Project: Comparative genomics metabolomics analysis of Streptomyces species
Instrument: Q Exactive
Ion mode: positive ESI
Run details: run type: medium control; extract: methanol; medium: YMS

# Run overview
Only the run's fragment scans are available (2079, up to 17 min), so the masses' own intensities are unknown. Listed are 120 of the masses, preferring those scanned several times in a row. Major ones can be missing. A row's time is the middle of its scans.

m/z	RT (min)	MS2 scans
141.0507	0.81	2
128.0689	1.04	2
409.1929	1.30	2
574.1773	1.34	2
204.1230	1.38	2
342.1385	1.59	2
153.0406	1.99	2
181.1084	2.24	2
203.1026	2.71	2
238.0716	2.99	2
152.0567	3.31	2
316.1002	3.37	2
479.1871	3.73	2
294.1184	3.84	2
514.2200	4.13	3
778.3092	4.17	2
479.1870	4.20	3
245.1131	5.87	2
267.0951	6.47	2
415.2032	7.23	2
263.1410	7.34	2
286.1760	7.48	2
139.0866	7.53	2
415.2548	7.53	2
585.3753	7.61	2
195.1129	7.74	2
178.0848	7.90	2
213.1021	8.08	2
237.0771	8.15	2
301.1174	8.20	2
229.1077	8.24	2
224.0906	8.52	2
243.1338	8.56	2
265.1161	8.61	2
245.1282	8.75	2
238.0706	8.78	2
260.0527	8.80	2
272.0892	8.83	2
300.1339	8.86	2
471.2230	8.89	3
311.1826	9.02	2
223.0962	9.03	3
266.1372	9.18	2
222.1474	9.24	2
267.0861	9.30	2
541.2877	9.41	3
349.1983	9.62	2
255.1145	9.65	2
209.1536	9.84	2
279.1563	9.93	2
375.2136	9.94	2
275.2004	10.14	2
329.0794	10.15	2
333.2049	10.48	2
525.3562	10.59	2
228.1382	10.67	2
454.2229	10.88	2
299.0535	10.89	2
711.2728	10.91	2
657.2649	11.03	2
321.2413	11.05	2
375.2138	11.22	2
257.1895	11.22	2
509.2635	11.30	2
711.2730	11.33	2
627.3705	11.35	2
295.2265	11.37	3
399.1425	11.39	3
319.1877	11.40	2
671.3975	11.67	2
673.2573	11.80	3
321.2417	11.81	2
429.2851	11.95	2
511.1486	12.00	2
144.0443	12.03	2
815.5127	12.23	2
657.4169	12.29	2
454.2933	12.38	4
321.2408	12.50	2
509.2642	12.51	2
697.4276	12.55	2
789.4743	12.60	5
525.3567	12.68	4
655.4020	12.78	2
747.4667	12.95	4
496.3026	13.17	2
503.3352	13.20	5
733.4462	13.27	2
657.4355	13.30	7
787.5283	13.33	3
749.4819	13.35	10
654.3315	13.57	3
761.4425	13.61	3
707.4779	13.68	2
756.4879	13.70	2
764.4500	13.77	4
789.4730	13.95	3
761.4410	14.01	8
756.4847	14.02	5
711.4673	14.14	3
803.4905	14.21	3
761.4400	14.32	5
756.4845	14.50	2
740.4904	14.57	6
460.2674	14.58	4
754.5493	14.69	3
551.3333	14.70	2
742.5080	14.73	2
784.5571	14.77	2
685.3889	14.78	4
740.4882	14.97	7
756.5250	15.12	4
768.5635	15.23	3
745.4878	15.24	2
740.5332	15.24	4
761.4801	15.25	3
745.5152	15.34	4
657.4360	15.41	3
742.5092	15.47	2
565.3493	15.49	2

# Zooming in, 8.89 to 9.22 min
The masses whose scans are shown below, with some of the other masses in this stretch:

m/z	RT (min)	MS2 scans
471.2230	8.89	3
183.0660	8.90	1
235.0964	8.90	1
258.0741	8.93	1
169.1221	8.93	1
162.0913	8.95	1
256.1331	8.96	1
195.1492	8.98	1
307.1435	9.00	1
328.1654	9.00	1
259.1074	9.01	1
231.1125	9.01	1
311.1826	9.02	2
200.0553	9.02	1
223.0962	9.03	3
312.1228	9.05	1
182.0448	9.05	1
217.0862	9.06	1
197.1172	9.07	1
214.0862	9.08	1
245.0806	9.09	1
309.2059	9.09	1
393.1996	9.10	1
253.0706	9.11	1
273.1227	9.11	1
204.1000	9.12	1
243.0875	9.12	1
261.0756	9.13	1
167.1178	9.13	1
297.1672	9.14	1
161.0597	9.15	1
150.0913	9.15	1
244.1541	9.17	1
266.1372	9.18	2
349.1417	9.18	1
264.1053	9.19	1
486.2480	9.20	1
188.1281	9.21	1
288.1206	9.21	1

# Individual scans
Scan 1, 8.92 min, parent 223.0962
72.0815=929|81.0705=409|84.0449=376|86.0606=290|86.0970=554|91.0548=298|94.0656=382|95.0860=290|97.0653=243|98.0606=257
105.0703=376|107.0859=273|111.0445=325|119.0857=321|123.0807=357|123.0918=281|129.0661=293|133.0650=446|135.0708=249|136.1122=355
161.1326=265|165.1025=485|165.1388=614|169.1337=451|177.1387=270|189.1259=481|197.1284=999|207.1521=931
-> Losses from the precursor: C5H8O4 to 91.0548. Fragments with one fitting formula: 165.1025 C9H13N2O+, 129.0661 C5H9N2O2+, 123.0807 C8H11O+, 119.0857 C9H11+, 111.0445 C6H7O2+, 107.0859 C8H11+, 105.0703 C8H9+, 98.0606 C5H8NO+, 97.0653 C6H9O+, 95.0860 C7H11+, 94.0656 C6H8N+, 91.0548 C7H7+, 86.0970 C5H12N+, 86.0606 C4H8NO+, 84.0449 C4H6NO+, 81.0705 C6H9+. Possible markers: 91.0548 (benzyl or tropylium), 86.0970 (leucine or isoleucine immonium), 84.0449 (glutamate or glutamine fragment).

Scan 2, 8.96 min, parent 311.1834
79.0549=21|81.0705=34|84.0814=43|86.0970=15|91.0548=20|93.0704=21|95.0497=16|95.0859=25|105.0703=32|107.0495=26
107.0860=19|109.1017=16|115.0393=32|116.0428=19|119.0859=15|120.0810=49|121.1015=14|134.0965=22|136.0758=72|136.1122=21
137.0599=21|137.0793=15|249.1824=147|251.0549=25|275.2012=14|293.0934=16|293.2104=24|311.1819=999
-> Fragments with one fitting formula: 136.1122 C9H14N+, 136.0758 C8H10NO+, 134.0965 C9H12N+, 121.1015 C9H13+, 120.0810 C8H10N+, 119.0859 C9H11+, 115.0393 C5H7O3+, 109.1017 C8H13+, 107.0860 C8H11+, 107.0495 C7H7O+, 105.0703 C8H9+, 95.0859 C7H11+, 95.0497 C6H7O+, 93.0704 C7H9+, 91.0548 C7H7+, 86.0970 C5H12N+, 84.0814 C5H10N+. Possible markers: 136.0758 (tyrosine immonium), 120.0810 (phenylalanine immonium), 84.0814 (lysine or pipecolate immonium).

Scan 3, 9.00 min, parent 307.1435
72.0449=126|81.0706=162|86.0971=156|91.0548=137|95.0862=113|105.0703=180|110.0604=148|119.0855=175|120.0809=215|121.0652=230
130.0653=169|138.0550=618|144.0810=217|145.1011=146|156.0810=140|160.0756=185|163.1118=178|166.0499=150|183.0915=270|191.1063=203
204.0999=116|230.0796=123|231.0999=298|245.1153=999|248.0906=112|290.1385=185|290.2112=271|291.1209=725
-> Probably not a sample metabolite as such: calcium adduct ion, CaC13H26NO3Na+.

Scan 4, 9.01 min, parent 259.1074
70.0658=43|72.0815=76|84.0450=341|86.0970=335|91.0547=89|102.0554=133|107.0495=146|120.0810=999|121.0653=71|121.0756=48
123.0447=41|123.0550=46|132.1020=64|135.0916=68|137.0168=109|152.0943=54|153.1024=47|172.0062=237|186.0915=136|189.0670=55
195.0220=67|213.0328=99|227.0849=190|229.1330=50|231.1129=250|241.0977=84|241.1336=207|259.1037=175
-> The ion is C14H15N2O3+.
Annotated peaks: 70.0658: C4H8N+; 72.0815: C4H10N+; 84.0450: C4H6NO+; 91.0547: C7H7+; 102.0554: C4H8NO2+; 107.0495: C7H7O+; 120.0810: C8H10N+; 121.0653: C8H9O+; 121.0756: C7H9N2+; 123.0447: C7H7O2+; 123.0550: C6H7N2O+; 135.0916: C8H11N2+; 186.0915: C12H12NO+ (loss of C2H3NO2); 189.0670: C10H9N2O2+ (loss of C4H6O); 231.1129: C13H15N2O2+ (loss of CO); 241.0977: C14H13N2O2+ (loss of H2O)

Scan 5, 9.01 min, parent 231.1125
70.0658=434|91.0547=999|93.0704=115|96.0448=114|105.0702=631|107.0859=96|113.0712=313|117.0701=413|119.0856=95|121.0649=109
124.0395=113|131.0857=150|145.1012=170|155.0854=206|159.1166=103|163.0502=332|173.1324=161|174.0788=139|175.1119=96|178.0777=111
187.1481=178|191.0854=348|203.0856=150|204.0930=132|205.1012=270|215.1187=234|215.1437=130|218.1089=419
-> Ion formula probably C13H15N2O2+. A better scan would help confirm this.
Annotated peaks: 70.0658: C4H8N+; 91.0547: C7H7+; 93.0704: C7H9+; 96.0448: C5H6NO+; 105.0702: C8H9+; 107.0859: C8H11+; 113.0712: C5H9N2O+; 117.0701: C9H9+; 119.0856: C9H11+; 121.0649: C8H9O+; 124.0395: C6H6NO2+; 131.0857: C10H11+; 145.1012: C11H13+ (loss of C2H2N2O2); 155.0854: C12H11+ (loss of CH4N2O2); 159.1166: C12H15+ (loss of CN2O2); 163.0502: C8H7N2O2+ (loss of C5H8); 174.0788: C10H10N2O+•; 175.1119: C12H15O+ (loss of CN2O)

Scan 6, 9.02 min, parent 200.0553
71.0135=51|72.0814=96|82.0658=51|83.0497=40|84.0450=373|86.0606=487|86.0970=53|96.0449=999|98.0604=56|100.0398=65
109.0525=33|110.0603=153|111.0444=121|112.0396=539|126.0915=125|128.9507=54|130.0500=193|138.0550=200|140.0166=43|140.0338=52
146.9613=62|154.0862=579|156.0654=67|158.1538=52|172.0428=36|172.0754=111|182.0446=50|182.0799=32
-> [M+H]+ of C8H9NO5; a weak lead is Clavulanic acid, O=C(O)C1C(=CCO)OC2CC(=O)N21 or something close to it.
Chance of each structure for C8H9NO5 [M+H]+: Clavulanic acid, O=C(O)C1C(=CCO)OC2CC(=O)N21, p=45%; 2-(prop-2-ynoylamino)pentanedioic acid, C#CC(=O)NC(CCC(=O)O)C(=O)O, p=25%; something else, p=30%
Annotated peaks: 71.0135: C3H3O2+; 82.0658: C5H8N+; 83.0497: C5H7O+; 84.0450: C4H6NO+; 86.0606: C4H8NO+; 96.0449: C5H6NO+; 98.0604: C5H8NO+; 100.0398: C4H6NO2+; 110.0603: C6H8NO+ (loss of C2H2O4); 111.0444: C6H7O2+ (loss of C2H3NO3); 112.0396: C5H6NO2+ (loss of C3H4O3); 130.0500: C5H8NO3+ (loss of C3H2O2); 138.0550: C7H8NO2+ (loss of CH2O3); 140.0338: C6H6NO3+ (loss of C2H4O2); 156.0654: C7H10NO3+ (loss of CO2); 182.0446: C8H8NO4+ (loss of H2O)

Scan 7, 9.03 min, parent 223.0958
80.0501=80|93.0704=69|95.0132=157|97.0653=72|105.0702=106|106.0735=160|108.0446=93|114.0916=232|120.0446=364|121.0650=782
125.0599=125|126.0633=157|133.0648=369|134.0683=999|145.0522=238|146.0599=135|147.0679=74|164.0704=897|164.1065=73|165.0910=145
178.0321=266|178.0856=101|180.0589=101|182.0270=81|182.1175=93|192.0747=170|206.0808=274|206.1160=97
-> Ion formula probably C12H15O4+. A better scan would help confirm this. Much of the strong signal is not assigned to this ion.

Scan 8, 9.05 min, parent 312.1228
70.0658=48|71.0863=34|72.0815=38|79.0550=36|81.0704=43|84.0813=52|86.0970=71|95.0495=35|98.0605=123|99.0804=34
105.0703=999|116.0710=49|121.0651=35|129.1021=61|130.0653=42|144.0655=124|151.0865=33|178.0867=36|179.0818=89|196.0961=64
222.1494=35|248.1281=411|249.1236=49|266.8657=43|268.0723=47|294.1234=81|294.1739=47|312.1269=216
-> Candidate ion formulas, none certain: C18H18NO4+, score 0.89. If C18H18NO4+: assigned product ions: 144.0655 C6H10NO3+, 130.0653 C9H8N+, 116.0710 C5H10NO2+, 105.0703 C8H9+, 98.0605 C5H8NO+, 84.0813 C5H10N+, 81.0704 C6H9+, 70.0658 C4H8N+.

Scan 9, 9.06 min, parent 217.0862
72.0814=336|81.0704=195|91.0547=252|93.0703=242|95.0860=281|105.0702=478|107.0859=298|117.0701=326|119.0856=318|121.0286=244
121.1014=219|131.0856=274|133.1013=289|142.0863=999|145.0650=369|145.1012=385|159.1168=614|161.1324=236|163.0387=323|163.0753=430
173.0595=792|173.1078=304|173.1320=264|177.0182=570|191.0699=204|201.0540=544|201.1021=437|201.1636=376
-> Losses from the precursor: C3H2O3 to 131.0856. Fragments with one fitting formula: 145.1012 C11H13+, 142.0863 C7H12NO2+, 131.0856 C10H11+, 119.0856 C9H11+, 117.0701 C9H9+, 107.0859 C8H11+, 105.0702 C8H9+, 95.0860 C7H11+, 93.0703 C7H9+, 91.0547 C7H7+, 81.0704 C6H9+. Possible markers: 91.0547 (benzyl or tropylium).

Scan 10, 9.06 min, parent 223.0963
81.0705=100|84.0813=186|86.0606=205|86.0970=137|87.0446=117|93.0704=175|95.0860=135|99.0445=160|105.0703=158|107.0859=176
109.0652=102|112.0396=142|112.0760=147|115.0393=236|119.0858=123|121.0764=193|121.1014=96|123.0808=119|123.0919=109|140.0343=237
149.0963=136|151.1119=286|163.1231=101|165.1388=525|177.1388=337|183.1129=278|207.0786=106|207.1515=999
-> Losses from the precursor: C2H2O3 to 149.0963. Fragments with one fitting formula: 151.1119 C10H15O+, 149.0963 C10H13O+, 123.0808 C8H11O+, 121.1014 C9H13+, 121.0764 C7H9N2+, 119.0858 C9H11+, 115.0393 C5H7O3+, 112.0760 C6H10NO+, 109.0652 C7H9O+, 107.0859 C8H11+, 105.0703 C8H9+, 99.0445 C5H7O2+, 95.0860 C7H11+, 93.0704 C7H9+, 87.0446 C4H7O2+, 86.0970 C5H12N+, 86.0606 C4H8NO+, 84.0813 C5H10N+, 81.0705 C6H9+. Possible markers: 84.0813 (lysine or pipecolate immonium).

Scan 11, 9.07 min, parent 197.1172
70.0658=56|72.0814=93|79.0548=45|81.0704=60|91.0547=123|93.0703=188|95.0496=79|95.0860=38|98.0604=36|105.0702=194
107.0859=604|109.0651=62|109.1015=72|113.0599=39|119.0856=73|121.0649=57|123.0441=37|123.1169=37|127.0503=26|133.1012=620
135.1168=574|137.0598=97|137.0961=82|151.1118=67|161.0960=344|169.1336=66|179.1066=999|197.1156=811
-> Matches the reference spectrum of Loliolide. Formula C11H16O3, ion [M+H]+, structure CC1(C)CC(O)CC2(C)OC(=O)C=C12.
Annotated peaks: 79.0548: C6H7+; 81.0704: C6H9+; 91.0547: C7H7+; 93.0703: C7H9+; 95.0496: C6H7O+; 95.0860: C7H11+; 105.0702: C8H9+ (loss of C3H8O3); 107.0859: C8H11+ (loss of C3H6O3); 109.0651: C7H9O+ (loss of C4H8O2); 109.1015: C8H13+ (loss of C3H4O3); 113.0599: C6H9O2+ (loss of C5H8O); 119.0856: C9H11+ (loss of C2H6O3); 121.0649: C8H9O+ (loss of C3H8O2); 123.0441: C7H7O2+ (loss of C4H10O); 123.1169: C9H15+ (loss of C2H2O3); 133.1012: C10H13+ (loss of CH2O2 + H2O); 135.1168: C10H15+ (loss of CH2O3); 137.0598: C8H9O2+ (loss of C3H8O); 137.0961: C9H13O+ (loss of C2H4O2); 151.1118: C10H15O+ (loss of CH2O2); 161.0960: C11H13O+ (loss of 2 H2O); 179.1066: C11H15O2+ (loss of H2O); 197.1156: C11H17O3+ precursor

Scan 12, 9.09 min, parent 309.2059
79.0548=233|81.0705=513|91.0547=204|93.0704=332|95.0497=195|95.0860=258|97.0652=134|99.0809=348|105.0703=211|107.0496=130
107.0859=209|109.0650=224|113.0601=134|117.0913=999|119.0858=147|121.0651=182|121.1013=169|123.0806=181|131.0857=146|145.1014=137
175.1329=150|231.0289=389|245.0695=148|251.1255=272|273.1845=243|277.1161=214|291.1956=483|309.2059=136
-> The ion is C18H29O4+.
Annotated peaks: 79.0548: C6H7+; 81.0705: C6H9+; 91.0547: C7H7+; 93.0704: C7H9+; 95.0497: C6H7O+; 95.0860: C7H11+; 97.0652: C6H9O+; 99.0809: C6H11O+; 105.0703: C8H9+; 107.0496: C7H7O+; 107.0859: C8H11+; 109.0650: C7H9O+; 113.0601: C6H9O2+; 117.0913: C6H13O2+; 119.0858: C9H11+; 121.0651: C8H9O+; 121.1013: C9H13+; 123.0806: C8H11O+; 131.0857: C10H11+; 145.1014: C11H13+; 175.1329: C9H19O3+; 273.1845: C18H25O2+ (loss of 2 H2O); 291.1956: C18H27O3+ (loss of H2O); 309.2059: C18H29O4+ precursor

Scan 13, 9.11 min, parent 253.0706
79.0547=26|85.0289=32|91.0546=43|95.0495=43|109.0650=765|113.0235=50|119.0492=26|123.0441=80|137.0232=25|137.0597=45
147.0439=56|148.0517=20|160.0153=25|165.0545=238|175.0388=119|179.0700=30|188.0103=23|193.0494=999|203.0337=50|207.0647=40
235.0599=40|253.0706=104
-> C12H13O6+; most likely C12H12O6 as [M+H]+. No structure assigned.
Annotated peaks: 91.0546: C7H7+; 95.0495: C6H7O+; 109.0650: C7H9O+; 113.0235: C5H5O3+; 123.0441: C7H7O2+; 137.0597: C8H9O2+; 147.0439: C9H7O2+; 165.0545: C9H9O3+ (loss of C3H4O3); 175.0388: C10H7O3+ (loss of C2H6O3); 193.0494: C10H9O4+ (loss of C2H4O2); 203.0337: C11H7O4+; 207.0647: C11H11O4+ (loss of CH2O2); 235.0599: C12H11O5+ (loss of H2O); 253.0706: C12H13O6+ precursor

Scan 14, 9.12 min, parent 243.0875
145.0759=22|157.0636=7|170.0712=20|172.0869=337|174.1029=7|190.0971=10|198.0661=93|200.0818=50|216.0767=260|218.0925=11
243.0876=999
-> Putatively lumichrome (C12H10N4O2, [M+H]+): Cc1cc2nc3[nH]c(=O)[nH]c(=O)c3nc2cc1C.
Annotated peaks: 145.0759: C9H9N2+ (loss of C3H2N2O2); 170.0712: C10H8N3+ (loss of C2H3NO2); 172.0869: C10H10N3+ (loss of C2HNO2); 198.0661: C11H8N3O+ (loss of CH3NO); 200.0818: C11H10N3O+ (loss of HNCO); 216.0767: C11H10N3O2+ (loss of HCN); 243.0876: C12H11N4O2+ precursor

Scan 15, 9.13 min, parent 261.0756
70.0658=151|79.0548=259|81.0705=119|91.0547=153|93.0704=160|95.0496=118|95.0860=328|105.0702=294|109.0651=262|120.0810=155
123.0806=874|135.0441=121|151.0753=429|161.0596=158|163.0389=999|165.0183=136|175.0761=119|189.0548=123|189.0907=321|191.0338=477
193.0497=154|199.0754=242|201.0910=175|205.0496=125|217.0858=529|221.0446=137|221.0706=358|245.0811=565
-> Formula C14H12O5 ([M+H]+), rings plus double bonds: 9. No structure assigned.
Annotated peaks: 79.0548: C6H7+; 81.0705: C6H9+; 91.0547: C7H7+; 93.0704: C7H9+; 95.0496: C6H7O+; 105.0702: C8H9+; 109.0651: C7H9O+; 135.0441: C8H7O2+; 161.0596: C10H9O2+; 163.0389: C9H7O3+ (loss of C5H6O2); 165.0183: C8H5O4+ (loss of C6H8O); 175.0761: C11H11O2+ (loss of C3H2O3); 189.0548: C11H9O3+ (loss of C3H4O2); 189.0907: C12H13O2+ (loss of C2O3); 191.0338: C10H7O4+ (loss of C4H6O); 193.0497: C10H9O4+ (loss of C4H4O); 199.0754: C13H11O2+ (loss of CH2O3); 205.0496: C11H9O4+ (loss of C3H4O); 217.0858: C13H13O3+ (loss of CO2); 221.0446: C11H9O5+ (loss of C3H4)

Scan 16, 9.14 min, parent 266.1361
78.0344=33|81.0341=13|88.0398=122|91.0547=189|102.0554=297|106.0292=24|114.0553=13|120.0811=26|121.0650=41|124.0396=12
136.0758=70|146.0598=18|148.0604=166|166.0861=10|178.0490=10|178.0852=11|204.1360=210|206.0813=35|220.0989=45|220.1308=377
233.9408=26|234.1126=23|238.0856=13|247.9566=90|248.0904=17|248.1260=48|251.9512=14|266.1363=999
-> C12H21NNaO4+; most likely C12H21NO4 as [M+Na]+. No structure assigned.
Annotated peaks: 78.0344: C5H4N+; 88.0398: C3H6NO2+; 91.0547: C7H7+; 102.0554: C4H8NO2+; 106.0292: C6H4NO+; 120.0811: C8H10N+; 121.0650: C8H9O+; 136.0758: C8H10NO+; 146.0598: C9H8NO+; 148.0604: C5H10NO4+; 204.1360: C11H19NNaO+ (loss of CH2O3); 220.1308: C11H19NNaO2+ (loss of CH2O2); 248.1260: C12H19NNaO3+ (loss of H2O); 266.1363: C12H21NNaO4+ precursor

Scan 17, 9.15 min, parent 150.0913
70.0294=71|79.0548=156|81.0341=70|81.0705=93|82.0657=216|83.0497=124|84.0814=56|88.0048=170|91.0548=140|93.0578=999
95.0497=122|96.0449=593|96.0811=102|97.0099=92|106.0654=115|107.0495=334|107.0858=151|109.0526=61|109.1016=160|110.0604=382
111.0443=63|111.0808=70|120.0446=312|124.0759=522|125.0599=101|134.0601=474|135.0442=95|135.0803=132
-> The ion is C9H12NO+.
Annotated peaks: 70.0294: C3H4NO+ (loss of C6H8); 79.0548: C6H7+ (loss of C3H5NO); 81.0341: C5H5O+ (loss of C4H7N); 81.0705: C6H9+ (loss of C3H3NO); 82.0657: C5H8N+ (loss of C4H4O); 83.0497: C5H7O+ (loss of C4H5N); 84.0814: C5H10N+ (loss of C4H2O); 91.0548: C7H7+ (loss of C2H5NO); 93.0578: C6H7N+•; 95.0497: C6H7O+ (loss of C3H5N); 96.0449: C5H6NO+ (loss of C4H6); 96.0811: C6H10N+ (loss of C3H2O); 106.0654: C7H8N+ (loss of C2H4O); 107.0495: C7H7O+ (loss of C2H5N); 107.0858: C8H11+ (loss of HNCO); 110.0604: C6H8NO+ (loss of C3H4); 111.0808: C7H11O+ (loss of C2HN); 120.0446: C7H6NO+ (loss of C2H6); 124.0759: C7H10NO+ (loss of C2H2); 134.0601: C8H8NO+ (loss of CH4)

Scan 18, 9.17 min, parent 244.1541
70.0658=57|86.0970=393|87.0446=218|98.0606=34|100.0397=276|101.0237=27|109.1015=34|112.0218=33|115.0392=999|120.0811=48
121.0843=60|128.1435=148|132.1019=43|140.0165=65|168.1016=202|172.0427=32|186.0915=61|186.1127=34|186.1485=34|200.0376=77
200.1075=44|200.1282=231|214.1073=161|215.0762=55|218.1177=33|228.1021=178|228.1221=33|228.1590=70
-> The ion is C12H22NO4+.
Annotated peaks: 70.0658: C4H8N+; 86.0970: C5H12N+; 87.0446: C4H7O2+; 100.0397: C4H6NO2+; 115.0392: C5H7O3+; 120.0811: C8H10N+; 128.1435: C8H18N+; 132.1019: C6H14NO2+; 168.1016: C9H14NO2+ (loss of C3H8O2); 200.1282: C10H18NO3+ (loss of C2H4O); 214.1073: C10H16NO4+ (loss of C2H6)

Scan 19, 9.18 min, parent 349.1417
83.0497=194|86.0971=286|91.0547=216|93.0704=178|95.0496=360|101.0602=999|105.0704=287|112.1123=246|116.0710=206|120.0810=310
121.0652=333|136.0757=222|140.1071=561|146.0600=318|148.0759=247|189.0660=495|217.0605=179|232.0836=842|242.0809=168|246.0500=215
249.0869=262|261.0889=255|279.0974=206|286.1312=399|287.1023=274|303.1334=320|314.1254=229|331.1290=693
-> Fragments with one fitting formula: 140.1071 C8H14NO+, 136.0757 C8H10NO+, 121.0652 C8H9O+, 120.0810 C8H10N+, 116.0710 C5H10NO2+, 112.1123 C7H14N+, 105.0704 C8H9+, 101.0602 C5H9O2+, 95.0496 C6H7O+, 93.0704 C7H9+, 91.0547 C7H7+, 86.0971 C5H12N+, 83.0497 C5H7O+. Possible markers: 136.0757 (tyrosine immonium), 120.0810 (phenylalanine immonium), 91.0547 (benzyl or tropylium).

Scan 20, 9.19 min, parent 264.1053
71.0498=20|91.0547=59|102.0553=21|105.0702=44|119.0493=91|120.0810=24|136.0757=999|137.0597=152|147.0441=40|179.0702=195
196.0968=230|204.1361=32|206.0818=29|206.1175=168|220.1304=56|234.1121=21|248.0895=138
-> Candidate ion formulas, none certain: C14H18NO2S+, score 0.61. If right, neutral C14H17NO2S, [M+H]+. If C14H18NO2S+: assigned ions: 206.1175 C12H16NO2+, 147.0441 C9H7O2+, 137.0597 C8H9O2+, 136.0757 C8H10NO+, 119.0493 C8H7O+, 105.0702 C8H9+, 91.0547 C7H7+.

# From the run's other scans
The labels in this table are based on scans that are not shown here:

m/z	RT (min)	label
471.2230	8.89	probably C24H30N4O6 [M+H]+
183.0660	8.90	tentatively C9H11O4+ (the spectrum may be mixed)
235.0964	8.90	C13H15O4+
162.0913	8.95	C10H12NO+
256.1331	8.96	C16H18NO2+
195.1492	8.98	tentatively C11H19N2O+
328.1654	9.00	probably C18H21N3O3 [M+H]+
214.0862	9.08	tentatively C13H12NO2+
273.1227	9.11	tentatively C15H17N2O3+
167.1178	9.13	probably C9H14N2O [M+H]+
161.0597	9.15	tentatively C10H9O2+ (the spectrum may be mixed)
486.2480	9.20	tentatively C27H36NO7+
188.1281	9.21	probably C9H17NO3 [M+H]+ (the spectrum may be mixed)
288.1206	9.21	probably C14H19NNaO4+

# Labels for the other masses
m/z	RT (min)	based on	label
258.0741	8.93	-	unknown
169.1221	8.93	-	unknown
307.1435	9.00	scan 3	probably a calcium adduct ion
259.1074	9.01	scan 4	C14H15N2O3+
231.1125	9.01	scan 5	tentatively C13H15N2O2+
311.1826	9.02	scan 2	unknown
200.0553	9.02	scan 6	tentatively Clavulanic acid or an isomer, C8H9NO5 [M+H]+
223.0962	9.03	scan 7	tentatively C12H15O4+ (the spectrum may be mixed)
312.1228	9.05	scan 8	unknown
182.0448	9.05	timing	probably [M+H-H2O]+ of the molecule that gives 200.0553 (tentatively Clavulanic acid or an isomer)
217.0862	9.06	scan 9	unknown
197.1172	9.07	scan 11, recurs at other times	putatively Loliolide, C11H16O3 [M+H]+ (perhaps background, or a peak's tail)
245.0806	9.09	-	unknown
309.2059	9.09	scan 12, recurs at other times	C18H29O4+ (perhaps background, or a peak's tail)
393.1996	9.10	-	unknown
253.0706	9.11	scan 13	probably C12H12O6 [M+H]+
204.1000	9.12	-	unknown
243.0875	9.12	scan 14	putatively lumichrome, C12H10N4O2 [M+H]+
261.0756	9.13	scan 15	probably C14H12O5 [M+H]+
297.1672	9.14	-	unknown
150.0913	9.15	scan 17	C9H12NO+
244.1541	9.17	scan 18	C12H22NO4+
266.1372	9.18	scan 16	probably C12H21NO4 [M+Na]+
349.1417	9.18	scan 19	unknown
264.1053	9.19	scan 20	unknown

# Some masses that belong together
- At 9.02 min, 2 masses probably come from one molecule, tentatively Clavulanic acid or an isomer (C8H9NO5): 200.0553 [M+H]+ and 182.0448 [M+H-H2O]+.